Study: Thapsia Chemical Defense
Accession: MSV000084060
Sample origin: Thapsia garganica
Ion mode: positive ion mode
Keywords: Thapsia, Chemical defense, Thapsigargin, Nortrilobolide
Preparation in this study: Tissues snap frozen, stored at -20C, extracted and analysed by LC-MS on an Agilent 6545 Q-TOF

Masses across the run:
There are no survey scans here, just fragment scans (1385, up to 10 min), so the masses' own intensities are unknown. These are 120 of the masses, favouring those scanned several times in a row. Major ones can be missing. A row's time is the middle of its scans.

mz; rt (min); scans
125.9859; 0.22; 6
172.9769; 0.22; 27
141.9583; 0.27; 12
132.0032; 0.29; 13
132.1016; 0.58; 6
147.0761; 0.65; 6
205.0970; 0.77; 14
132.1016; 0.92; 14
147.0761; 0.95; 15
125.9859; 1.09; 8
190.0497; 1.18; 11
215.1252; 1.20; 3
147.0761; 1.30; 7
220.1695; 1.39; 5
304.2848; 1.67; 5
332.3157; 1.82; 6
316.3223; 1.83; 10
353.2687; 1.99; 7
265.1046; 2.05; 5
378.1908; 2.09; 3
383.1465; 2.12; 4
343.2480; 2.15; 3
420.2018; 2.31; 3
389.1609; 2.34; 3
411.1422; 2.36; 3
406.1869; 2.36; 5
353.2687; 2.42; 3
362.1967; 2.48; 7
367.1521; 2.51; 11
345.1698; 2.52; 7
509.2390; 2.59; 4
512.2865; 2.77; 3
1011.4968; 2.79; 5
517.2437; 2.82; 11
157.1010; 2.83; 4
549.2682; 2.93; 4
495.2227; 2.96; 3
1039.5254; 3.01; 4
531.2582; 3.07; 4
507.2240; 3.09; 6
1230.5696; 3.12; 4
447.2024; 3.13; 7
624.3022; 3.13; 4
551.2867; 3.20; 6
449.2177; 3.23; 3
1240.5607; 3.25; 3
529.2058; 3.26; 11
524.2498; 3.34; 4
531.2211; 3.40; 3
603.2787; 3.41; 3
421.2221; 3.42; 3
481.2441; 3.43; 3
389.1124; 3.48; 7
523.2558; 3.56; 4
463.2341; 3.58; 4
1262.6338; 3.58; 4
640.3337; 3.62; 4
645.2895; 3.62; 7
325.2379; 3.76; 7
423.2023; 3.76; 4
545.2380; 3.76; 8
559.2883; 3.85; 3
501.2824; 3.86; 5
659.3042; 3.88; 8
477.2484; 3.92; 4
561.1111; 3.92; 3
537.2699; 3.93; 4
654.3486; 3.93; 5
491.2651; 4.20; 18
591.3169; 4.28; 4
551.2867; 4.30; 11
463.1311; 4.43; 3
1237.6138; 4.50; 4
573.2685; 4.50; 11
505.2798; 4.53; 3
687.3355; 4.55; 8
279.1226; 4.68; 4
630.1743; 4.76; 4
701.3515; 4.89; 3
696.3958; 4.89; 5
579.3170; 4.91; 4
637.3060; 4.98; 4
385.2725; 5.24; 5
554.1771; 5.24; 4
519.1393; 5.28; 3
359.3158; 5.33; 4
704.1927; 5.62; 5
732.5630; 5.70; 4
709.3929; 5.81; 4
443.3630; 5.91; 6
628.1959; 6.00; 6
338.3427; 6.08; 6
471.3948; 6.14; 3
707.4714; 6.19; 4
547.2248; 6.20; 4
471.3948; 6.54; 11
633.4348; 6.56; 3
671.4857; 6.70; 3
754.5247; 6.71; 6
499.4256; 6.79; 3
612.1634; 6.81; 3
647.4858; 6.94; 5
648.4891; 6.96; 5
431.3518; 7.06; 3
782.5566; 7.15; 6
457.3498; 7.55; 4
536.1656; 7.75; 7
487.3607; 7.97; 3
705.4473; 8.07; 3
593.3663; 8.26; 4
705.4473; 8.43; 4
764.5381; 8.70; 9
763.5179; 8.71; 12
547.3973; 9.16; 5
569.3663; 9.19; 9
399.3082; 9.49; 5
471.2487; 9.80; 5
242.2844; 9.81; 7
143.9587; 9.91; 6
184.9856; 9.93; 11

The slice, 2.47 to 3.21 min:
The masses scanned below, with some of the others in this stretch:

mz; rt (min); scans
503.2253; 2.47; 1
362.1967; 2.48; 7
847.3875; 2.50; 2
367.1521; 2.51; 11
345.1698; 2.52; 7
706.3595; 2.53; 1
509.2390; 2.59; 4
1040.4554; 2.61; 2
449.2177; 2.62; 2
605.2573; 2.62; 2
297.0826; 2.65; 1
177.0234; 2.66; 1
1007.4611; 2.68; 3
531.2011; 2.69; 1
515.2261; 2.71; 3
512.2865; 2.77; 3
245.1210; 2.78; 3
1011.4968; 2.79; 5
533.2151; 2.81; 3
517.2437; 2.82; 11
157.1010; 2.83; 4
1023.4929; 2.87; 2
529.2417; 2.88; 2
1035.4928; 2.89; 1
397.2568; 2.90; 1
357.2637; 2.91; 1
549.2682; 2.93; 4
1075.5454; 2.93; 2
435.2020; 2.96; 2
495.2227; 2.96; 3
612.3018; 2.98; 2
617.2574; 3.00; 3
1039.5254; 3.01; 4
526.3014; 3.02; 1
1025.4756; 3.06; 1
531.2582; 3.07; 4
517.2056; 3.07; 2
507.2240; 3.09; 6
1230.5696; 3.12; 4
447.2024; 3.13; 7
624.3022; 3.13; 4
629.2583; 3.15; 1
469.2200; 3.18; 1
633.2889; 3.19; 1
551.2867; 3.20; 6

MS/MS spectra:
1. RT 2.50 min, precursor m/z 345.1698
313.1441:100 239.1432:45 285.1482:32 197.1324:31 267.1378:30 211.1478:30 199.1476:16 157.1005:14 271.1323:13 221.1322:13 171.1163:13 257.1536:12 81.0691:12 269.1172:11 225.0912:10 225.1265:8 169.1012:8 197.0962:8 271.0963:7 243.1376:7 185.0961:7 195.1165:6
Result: Ion C20H25O5+, likely [M+H]+ of C20H24O5; structure open.
Peak assignments: 81.0691 C6H9+ | 157.1005 C12H13+ | 169.1012 C13H13+ | 171.1163 C13H15+ | 185.0961 C13H13O+ | 195.1165 C15H15+ | 197.0962 C14H13O+ | 197.1324 C15H17+ | 199.1476 C15H19+ | 211.1478 C16H19+ | 221.1322 C17H17+ | 225.0912 C15H13O2+ | 225.1265 C16H17O+ | 239.1432 C17H19O+ | 243.1376 C16H19O2+ | 257.1536 C17H21O2+ (C3H4O3 lost) | 267.1378 C18H19O2+ (C2H6O3 lost) | 269.1172 C17H17O3+ (C3H8O2 lost) | 271.0963 C16H15O4+ (C4H10O lost) | 271.1323 C17H19O3+ (C3H6O2 lost) | 285.1482 C18H21O3+ (C2H4O2 lost) | 313.1441 C19H21O4+ (CH4O lost)

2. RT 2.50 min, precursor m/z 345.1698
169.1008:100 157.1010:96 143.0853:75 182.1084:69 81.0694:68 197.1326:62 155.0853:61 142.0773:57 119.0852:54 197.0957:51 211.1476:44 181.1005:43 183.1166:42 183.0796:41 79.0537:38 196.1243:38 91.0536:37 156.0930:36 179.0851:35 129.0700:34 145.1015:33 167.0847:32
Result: Likely calcium adduct ion: CaC17H27N3O2+.

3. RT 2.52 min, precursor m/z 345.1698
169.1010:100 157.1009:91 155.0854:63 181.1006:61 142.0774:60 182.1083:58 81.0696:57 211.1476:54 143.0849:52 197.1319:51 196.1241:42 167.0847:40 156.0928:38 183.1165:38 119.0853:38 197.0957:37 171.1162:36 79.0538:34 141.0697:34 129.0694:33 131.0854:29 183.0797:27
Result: Likely calcium adduct ion: CaC17H27N3O2+.

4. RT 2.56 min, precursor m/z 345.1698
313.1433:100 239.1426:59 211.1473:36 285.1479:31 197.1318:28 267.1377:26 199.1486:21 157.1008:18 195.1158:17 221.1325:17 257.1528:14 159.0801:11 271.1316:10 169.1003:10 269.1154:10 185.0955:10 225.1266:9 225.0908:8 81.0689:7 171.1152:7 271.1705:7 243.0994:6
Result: Tentative composition C20H25O5+.
Peak assignments: 81.0689 C6H9+ | 157.1008 C12H13+ | 159.0801 C11H11O+ | 169.1003 C13H13+ | 185.0955 C13H13O+ | 195.1158 C15H15+ | 197.1318 C15H17+ | 199.1486 C15H19+ | 211.1473 C16H19+ | 221.1325 C17H17+ | 225.0908 C15H13O2+ | 225.1266 C16H17O+ | 239.1426 C17H19O+ | 243.0994 C15H15O3+ | 257.1528 C17H21O2+ (C3H4O3 lost) | 267.1377 C18H19O2+ (C2H6O3 lost) | 269.1154 C17H17O3+ (C3H8O2 lost) | 271.1316 C17H19O3+ (C3H6O2 lost) | 271.1705 C18H23O2+ (C2H2O3 lost) | 285.1479 C18H21O3+ (C2H4O2 lost) | 313.1433 C19H21O4+ (CH4O lost)

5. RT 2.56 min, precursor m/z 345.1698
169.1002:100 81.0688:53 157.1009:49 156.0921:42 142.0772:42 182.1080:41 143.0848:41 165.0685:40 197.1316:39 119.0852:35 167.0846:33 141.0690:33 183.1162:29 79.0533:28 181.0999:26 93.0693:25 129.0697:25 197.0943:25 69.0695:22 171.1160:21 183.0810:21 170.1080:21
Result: Likely calcium adduct ion: CaC17H27N3O2+.

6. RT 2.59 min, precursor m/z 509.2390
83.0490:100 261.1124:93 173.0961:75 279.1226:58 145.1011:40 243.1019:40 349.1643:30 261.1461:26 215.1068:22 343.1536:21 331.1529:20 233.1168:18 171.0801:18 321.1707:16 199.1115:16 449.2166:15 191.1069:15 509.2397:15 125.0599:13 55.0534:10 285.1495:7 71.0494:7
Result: Tentatively Nortrilobolide, CC=C(C)C(=O)OC1CC2C(=C1C)C1OC(=O)C(C)(O)C1(O)C(OC(=O)CCC)CC2(C)OC(C)=O (C26H36O10, [M+H]+).
Peak assignments: 55.0534 C4H7+ | 71.0494 C4H7O+ | 83.0490 C5H7O+ | 125.0599 C7H9O2+ | 145.1011 C11H13+ | 171.0801 C12H11O+ | 173.0961 C12H13O+ | 191.1069 C12H15O2+ | 199.1115 C14H15O+ | 215.1068 C14H15O2+ | 233.1168 C14H17O3+ | 243.1019 C15H15O3+ | 261.1124 C15H17O4+ | 279.1226 C15H19O5+ | 285.1495 C18H21O3+ | 321.1707 C18H25O5+ | 331.1529 C19H23O5+ | 343.1536 C20H23O5+ | 349.1643 C19H25O6+ | 449.2166 C24H33O8+ (C2H4O2 lost) | 509.2397 C26H37O10+ precursor
Chance of each structure for C26H36O10 [M+H]+: Nortrilobolide, CC=C(C)C(=O)OC1CC2C(=C1C)C1OC(=O)C(C)(O)C1(O)C(OC(=O)CCC)CC2(C)OC(C)=O: 0.54 | not listed: 0.46

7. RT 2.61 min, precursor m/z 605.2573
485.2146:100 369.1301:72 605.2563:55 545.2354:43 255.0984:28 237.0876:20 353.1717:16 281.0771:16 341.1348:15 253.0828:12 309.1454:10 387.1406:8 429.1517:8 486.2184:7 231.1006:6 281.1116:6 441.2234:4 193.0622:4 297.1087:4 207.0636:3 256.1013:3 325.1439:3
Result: Ion C29H42NaO12+, likely [M+Na]+ of C29H42O12; structure open.
Peak assignments: 231.1006 C14H15O3+ | 237.0876 C14H14NaO2+ | 253.0828 C14H14NaO3+ | 255.0984 C14H16NaO3+ | 281.0771 C15H14NaO4+ | 309.1454 C18H22NaO3+ | 341.1348 C18H22NaO5+ | 369.1301 C19H22NaO6+ | 429.1517 C21H26NaO8+ | 545.2354 C27H38NaO10+ (C2H4O2 lost) | 605.2563 C29H42NaO12+ precursor

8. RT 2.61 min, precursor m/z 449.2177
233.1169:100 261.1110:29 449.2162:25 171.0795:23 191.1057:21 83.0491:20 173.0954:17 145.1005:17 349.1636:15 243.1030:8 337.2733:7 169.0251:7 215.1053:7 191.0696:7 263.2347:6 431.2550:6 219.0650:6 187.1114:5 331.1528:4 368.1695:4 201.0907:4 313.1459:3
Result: Ion C24H33O8+, likely [M+H]+ of C24H32O8; structure open.
Peak assignments: 83.0491 C5H7O+ | 145.1005 C11H13+ | 171.0795 C12H11O+ | 173.0954 C12H13O+ | 187.1114 C13H15O+ | 191.0696 C11H11O3+ | 191.1057 C12H15O2+ | 215.1053 C14H15O2+ | 219.0650 C12H11O4+ | 233.1169 C14H17O3+ | 261.1110 C15H17O4+ | 349.1636 C19H25O6+ | 449.2162 C24H33O8+ precursor

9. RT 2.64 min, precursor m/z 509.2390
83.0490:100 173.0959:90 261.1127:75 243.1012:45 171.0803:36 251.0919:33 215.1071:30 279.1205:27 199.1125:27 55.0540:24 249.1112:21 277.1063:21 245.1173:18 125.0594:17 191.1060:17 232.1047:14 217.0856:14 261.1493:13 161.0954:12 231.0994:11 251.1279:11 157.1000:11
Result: Tentatively Nortrilobolide, CC=C(C)C(=O)OC1CC2C(=C1C)C1OC(=O)C(C)(O)C1(O)C(OC(=O)CCC)CC2(C)OC(C)=O (C26H36O10, [M+H]+).
Peak assignments: 55.0540 C4H7+ | 83.0490 C5H7O+ | 125.0594 C7H9O2+ | 157.1000 C12H13+ | 161.0954 C11H13O+ | 171.0803 C12H11O+ | 173.0959 C12H13O+ | 191.1060 C12H15O2+ | 199.1125 C14H15O+ | 215.1071 C14H15O2+ | 217.0856 C13H13O3+ | 243.1012 C15H15O3+ | 245.1173 C15H17O3+ | 249.1112 C14H17O4+ | 251.0919 C13H15O5+ | 251.1279 C14H19O4+ | 261.1127 C15H17O4+ | 261.1493 C16H21O3+ | 277.1063 C15H17O5+ | 279.1205 C15H19O5+
Chance of each structure for C26H36O10 [M+H]+: Nortrilobolide, CC=C(C)C(=O)OC1CC2C(=C1C)C1OC(=O)C(C)(O)C1(O)C(OC(=O)CCC)CC2(C)OC(C)=O: 0.53 | not listed: 0.47

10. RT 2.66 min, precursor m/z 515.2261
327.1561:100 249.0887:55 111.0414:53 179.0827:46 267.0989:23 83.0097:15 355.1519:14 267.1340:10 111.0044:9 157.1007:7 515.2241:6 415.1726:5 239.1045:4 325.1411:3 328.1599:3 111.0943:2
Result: Tentative composition C26H36NaO9+. Another ion of the same compound would help confirm this.
Peak assignments: 83.0097 C2H4NaO2+ | 111.0044 C3H4NaO3+ | 111.0414 C4H8NaO2+ | 157.1007 C12H13+ | 249.0887 C15H14NaO2+ | 267.0989 C15H16NaO3+ | 267.1340 C16H20NaO2+ | 327.1561 C18H24NaO4+ | 515.2241 C26H36NaO9+ precursor

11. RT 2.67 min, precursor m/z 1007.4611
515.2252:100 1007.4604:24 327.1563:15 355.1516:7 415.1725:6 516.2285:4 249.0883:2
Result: Tentative composition C52H72NaO18+.

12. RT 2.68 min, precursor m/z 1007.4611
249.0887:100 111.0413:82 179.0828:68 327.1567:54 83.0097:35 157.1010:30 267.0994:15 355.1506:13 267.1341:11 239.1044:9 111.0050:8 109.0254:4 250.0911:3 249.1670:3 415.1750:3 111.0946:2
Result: Tentative composition C52H72NaO18+. A better scan would help confirm this.
Peak assignments: 83.0097 C2H4NaO2+ | 111.0050 C3H4NaO3+ | 111.0413 C4H8NaO2+ | 157.1010 C12H13+ | 239.1044 C14H16NaO2+ | 249.0887 C15H14NaO2+ | 267.1341 C16H20NaO2+ | 355.1506 C19H24NaO5+

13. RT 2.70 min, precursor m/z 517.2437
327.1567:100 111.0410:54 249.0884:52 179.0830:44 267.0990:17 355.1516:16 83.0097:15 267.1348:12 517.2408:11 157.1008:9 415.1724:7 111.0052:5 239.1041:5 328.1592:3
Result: Tentative composition C28H37O9+. A better scan would help confirm this. Some main peaks are unassigned, so the spectrum may be mixed.

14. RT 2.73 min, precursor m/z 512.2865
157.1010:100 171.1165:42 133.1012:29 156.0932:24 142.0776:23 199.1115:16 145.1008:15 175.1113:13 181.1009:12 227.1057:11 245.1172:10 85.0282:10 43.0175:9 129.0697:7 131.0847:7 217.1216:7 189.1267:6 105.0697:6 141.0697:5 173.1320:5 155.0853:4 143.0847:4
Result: Ion C26H42NO9+, likely [M+NH4]+ of C26H38O9; structure open.
Peak assignments: 43.0175 C2H3O+ | 85.0282 C4H5O2+ | 105.0697 C8H9+ | 129.0697 C10H9+ | 131.0847 C10H11+ | 133.1012 C10H13+ | 141.0697 C11H9+ | 142.0776 C11H10+• | 145.1008 C11H13+ | 155.0853 C12H11+ | 156.0932 C12H12+• | 157.1010 C12H13+ | 171.1165 C13H15+ | 173.1320 C13H17+ | 175.1113 C12H15O+ | 181.1009 C14H13+ | 189.1267 C13H17O+ | 199.1115 C14H15O+ | 217.1216 C14H17O2+ | 227.1057 C15H15O2+ | 245.1172 C15H17O3+

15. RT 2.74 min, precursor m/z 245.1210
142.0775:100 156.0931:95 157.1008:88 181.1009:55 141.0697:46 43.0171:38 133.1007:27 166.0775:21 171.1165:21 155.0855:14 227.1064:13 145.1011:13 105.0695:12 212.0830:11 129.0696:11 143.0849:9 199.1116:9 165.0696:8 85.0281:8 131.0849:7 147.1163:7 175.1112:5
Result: Fragments with one fitting formula: 171.1165 C13H15+, 85.0281 C4H5O2+, 43.0171 C2H3O+. Tentative formulas, best first: C12H21O3S+, score 0.27.

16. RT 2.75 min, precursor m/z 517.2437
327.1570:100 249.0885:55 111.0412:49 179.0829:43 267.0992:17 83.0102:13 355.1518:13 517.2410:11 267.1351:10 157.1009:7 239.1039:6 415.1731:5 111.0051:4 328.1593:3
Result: Comes out with scan 14, and together they fit one molecule, C26H38O9, as [M+NH4]+ there and [M+Na]+ here. Without that clue: Tentative composition C28H37O9+. A better scan would help confirm this.

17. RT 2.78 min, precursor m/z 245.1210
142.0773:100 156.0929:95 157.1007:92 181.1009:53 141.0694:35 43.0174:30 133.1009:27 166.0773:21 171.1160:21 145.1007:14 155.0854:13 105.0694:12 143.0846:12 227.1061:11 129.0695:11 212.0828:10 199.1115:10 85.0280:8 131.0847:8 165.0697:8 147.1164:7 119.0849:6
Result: Fragments with one fitting formula: 85.0280 C4H5O2+, 43.0174 C2H3O+. Tentative formulas, best first: C12H21O3S+, score 0.32.

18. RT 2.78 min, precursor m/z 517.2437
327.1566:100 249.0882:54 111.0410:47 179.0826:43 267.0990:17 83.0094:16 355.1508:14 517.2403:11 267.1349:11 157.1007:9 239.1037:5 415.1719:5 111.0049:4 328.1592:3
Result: Comes out with scan 14, and together they fit one molecule, C26H38O9, as [M+NH4]+ there and [M+Na]+ here. Without that clue: Tentative composition C28H37O9+. A better scan would help confirm this. Some main peaks are unassigned, so the spectrum may be mixed.

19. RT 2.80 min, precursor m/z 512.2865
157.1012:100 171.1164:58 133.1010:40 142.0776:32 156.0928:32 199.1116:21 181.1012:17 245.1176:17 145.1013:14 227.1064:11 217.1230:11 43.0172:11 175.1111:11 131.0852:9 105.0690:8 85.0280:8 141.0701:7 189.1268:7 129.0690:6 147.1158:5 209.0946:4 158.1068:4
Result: Ion C26H42NO9+, likely [M+NH4]+ of C26H38O9; structure open.
Peak assignments: 43.0172 C2H3O+ | 85.0280 C4H5O2+ | 105.0690 C8H9+ | 129.0690 C10H9+ | 131.0852 C10H11+ | 133.1010 C10H13+ | 141.0701 C11H9+ | 142.0776 C11H10+• | 145.1013 C11H13+ | 147.1158 C11H15+ | 156.0928 C12H12+• | 157.1012 C12H13+ | 171.1164 C13H15+ | 175.1111 C12H15O+ | 181.1012 C14H13+ | 189.1268 C13H17O+ | 199.1116 C14H15O+ | 209.0946 C15H13O+ | 217.1230 C14H17O2+ | 227.1064 C15H15O2+ | 245.1176 C15H17O3+

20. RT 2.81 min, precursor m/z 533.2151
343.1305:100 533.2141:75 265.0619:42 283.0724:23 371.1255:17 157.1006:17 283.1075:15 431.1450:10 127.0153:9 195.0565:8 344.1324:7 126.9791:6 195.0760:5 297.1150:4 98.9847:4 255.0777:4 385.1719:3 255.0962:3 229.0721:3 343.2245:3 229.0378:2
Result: Elutes with scan 14, and the two masses fit one molecule, C26H38O9, as [M+NH4]+ there and [M+K]+ here. The ion is then C26H38KO9+.
Peak assignments: 98.9847 C2H4KO2+ | 126.9791 C3H4KO3+ | 127.0153 C4H8KO2+ | 157.1006 C12H13+ | 195.0565 C12H12K+ | 265.0619 C15H14KO2+ | 283.0724 C15H16KO3+ | 283.1075 C16H20KO2+ | 343.1305 C18H24KO4+ | 371.1255 C19H24KO5+ | 431.1450 C21H28KO7+ | 533.2141 C26H38KO9+ precursor

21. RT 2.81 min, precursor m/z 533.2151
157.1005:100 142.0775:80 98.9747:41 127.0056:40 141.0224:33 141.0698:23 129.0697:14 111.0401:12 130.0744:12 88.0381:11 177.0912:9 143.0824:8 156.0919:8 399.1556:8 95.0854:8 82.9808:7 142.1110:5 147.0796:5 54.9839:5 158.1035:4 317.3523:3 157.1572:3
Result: Elutes with scan 14, and the two masses fit one molecule, C26H38O9, as [M+NH4]+ there and [M+K]+ here. The ion is then C26H38KO9+.
Peak assignments: 95.0854 C7H11+ | 129.0697 C10H9+ | 141.0698 C11H9+ | 142.0775 C11H10+• | 147.0796 C10H11O+ | 157.1005 C12H13+ | 177.0912 C11H13O2+ | 399.1556 C21H28KO5+

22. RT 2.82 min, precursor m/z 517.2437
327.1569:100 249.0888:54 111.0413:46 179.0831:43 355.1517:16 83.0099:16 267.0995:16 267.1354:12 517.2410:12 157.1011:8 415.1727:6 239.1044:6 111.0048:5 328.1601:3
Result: Comes out with scan 14, and together they fit one molecule, C26H38O9, as [M+NH4]+ there and [M+Na]+ here. From this scan alone: Tentative composition C28H37O9+. A better scan would help confirm this.
Peak assignments: 157.1011 C12H13+ | 249.0888 C17H13O2+ | 267.0995 C17H15O3+ | 327.1569 C20H23O4+ | 355.1517 C21H23O5+ | 415.1727 C23H27O7+ | 517.2410 C28H37O9+ precursor

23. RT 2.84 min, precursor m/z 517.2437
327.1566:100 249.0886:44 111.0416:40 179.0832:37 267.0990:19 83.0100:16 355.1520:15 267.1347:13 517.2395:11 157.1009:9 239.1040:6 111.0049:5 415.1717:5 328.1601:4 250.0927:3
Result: Appears at about the same time as scan 14, and together they fit one molecule, C26H38O9, as [M+NH4]+ there and [M+Na]+ here. Going by this scan only: Tentative composition C28H37O9+. A better scan would help confirm this.

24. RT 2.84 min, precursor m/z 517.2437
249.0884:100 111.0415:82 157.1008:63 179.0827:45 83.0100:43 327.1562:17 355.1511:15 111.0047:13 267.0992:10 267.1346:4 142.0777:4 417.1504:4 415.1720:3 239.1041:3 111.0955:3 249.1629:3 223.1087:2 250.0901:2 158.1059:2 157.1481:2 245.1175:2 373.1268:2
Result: Comes out with scan 14, and the two masses fit one molecule, C26H38O9, as [M+NH4]+ there and [M+Na]+ here. From this scan alone: Tentative composition C28H37O9+. A better scan would help confirm this. Some main peaks are unassigned, so the spectrum may be mixed.

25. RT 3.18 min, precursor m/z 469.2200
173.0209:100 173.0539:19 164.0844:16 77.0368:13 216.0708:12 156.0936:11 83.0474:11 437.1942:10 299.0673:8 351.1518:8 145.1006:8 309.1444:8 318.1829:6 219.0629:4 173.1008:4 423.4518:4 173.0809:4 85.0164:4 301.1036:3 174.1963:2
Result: Ion C25H34NaO7+, likely [M+Na]+ of C25H34O7; structure open. A better scan would help confirm this.
Peak assignments: 83.0474 C3H8NaO+ | 145.1006 C11H13+ | 156.0936 C12H12+• | 173.0209 C8H6NaO3+ | 173.0809 C8H13O4+ | 219.0629 C10H12NaO4+ | 309.1444 C18H22NaO3+ | 437.1942 C24H30NaO6+ (CH4O lost)

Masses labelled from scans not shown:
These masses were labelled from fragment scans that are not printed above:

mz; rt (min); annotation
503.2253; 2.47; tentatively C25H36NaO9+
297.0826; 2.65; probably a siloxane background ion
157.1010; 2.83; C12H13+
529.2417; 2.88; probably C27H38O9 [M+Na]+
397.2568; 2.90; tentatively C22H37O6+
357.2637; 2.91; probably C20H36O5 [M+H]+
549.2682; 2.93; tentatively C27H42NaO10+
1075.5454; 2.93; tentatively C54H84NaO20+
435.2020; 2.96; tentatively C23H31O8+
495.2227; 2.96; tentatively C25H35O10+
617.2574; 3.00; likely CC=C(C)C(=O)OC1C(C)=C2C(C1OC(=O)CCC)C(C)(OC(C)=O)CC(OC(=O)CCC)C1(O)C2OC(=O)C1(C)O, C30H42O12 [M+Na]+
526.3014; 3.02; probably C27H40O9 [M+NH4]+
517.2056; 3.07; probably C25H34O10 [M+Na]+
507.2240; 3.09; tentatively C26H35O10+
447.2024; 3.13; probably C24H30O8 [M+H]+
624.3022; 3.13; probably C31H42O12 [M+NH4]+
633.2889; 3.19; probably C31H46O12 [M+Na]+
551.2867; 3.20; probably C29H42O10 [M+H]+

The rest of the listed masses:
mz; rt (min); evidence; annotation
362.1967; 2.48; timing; probably [M+NH4]+ of the molecule that gives 345.1698 (C20H24O5)
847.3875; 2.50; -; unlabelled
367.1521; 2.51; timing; probably [M+Na]+ of the molecule that gives 345.1698 (C20H24O5)
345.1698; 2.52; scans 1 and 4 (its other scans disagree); probably C20H24O5 [M+H]+
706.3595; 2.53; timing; probably [2M+NH4]+ of the molecule that gives 345.1698 (C20H24O5)
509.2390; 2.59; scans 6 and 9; tentatively Nortrilobolide, C26H36O10 [M+H]+
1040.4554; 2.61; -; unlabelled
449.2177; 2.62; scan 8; probably C24H32O8 [M+H]+
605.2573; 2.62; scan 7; probably C29H42O12 [M+Na]+
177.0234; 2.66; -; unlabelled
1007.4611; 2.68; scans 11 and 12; tentatively C52H72NaO18+
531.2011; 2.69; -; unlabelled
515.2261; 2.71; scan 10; tentatively C26H36NaO9+
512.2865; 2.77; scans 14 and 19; probably C26H38O9 [M+NH4]+
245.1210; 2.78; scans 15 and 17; unlabelled
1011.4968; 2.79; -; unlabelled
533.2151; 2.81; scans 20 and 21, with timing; probably [M+K]+ of the molecule that gives 512.2865 (C26H38O9)
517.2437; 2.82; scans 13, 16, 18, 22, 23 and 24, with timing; tentatively C28H37O9+ (the spectrum may be mixed), though it may just be [M+Na]+ of the molecule that gives 512.2865 (C26H38O9)
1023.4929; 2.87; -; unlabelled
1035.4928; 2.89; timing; probably [2M+Na]+ of the molecule that gives 529.2417 (C27H38O9)
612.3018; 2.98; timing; probably [M+NH4]+ of the molecule that gives 617.2574 (C30H42O12)
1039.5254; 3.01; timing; probably [2M+Na]+ of the molecule that gives 526.3014 (C27H40O9)
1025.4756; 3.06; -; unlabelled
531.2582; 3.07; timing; probably [M+Na]+ of the molecule that gives 526.3014 (C27H40O9)
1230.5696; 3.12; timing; probably [2M+NH4]+ of the molecule that gives 624.3022 (C31H42O12)
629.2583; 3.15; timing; probably [M+Na]+ of the molecule that gives 624.3022 (C31H42O12)
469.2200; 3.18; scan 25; probably C25H34O7 [M+Na]+

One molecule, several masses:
- At 2.52 min, 4 masses probably come from one molecule, C20H24O5: 345.1698 [M+H]+, 367.1521 [M+Na]+, 362.1967 [M+NH4]+ and 706.3595 [2M+NH4]+.
- At 2.77 min, 2 masses probably come from one molecule, C26H38O9: 512.2865 [M+NH4]+ and 533.2151 [M+K]+.
- At 2.88 min, 2 masses probably come from one molecule, C27H38O9: 529.2417 [M+Na]+ and 1035.4928 [2M+Na]+.
- At 3.00 min, 2 masses probably come from one molecule, likely CC=C(C)C(=O)OC1C(C)=C2C(C1OC(=O)CCC)C(C)(OC(C)=O)CC(OC(=O)CCC)C1(O)C2OC(=O)C1(C)O (C30H42O12): 617.2574 [M+Na]+ and 612.3018 [M+NH4]+.
- At 3.02 min, 3 masses probably come from one molecule, C27H40O9: 526.3014 [M+NH4]+, 531.2582 [M+Na]+ and 1039.5254 [2M+Na]+.
- At 3.13 min, 3 masses probably come from one molecule, C31H42O12: 624.3022 [M+NH4]+, 629.2583 [M+Na]+ and 1230.5696 [2M+NH4]+.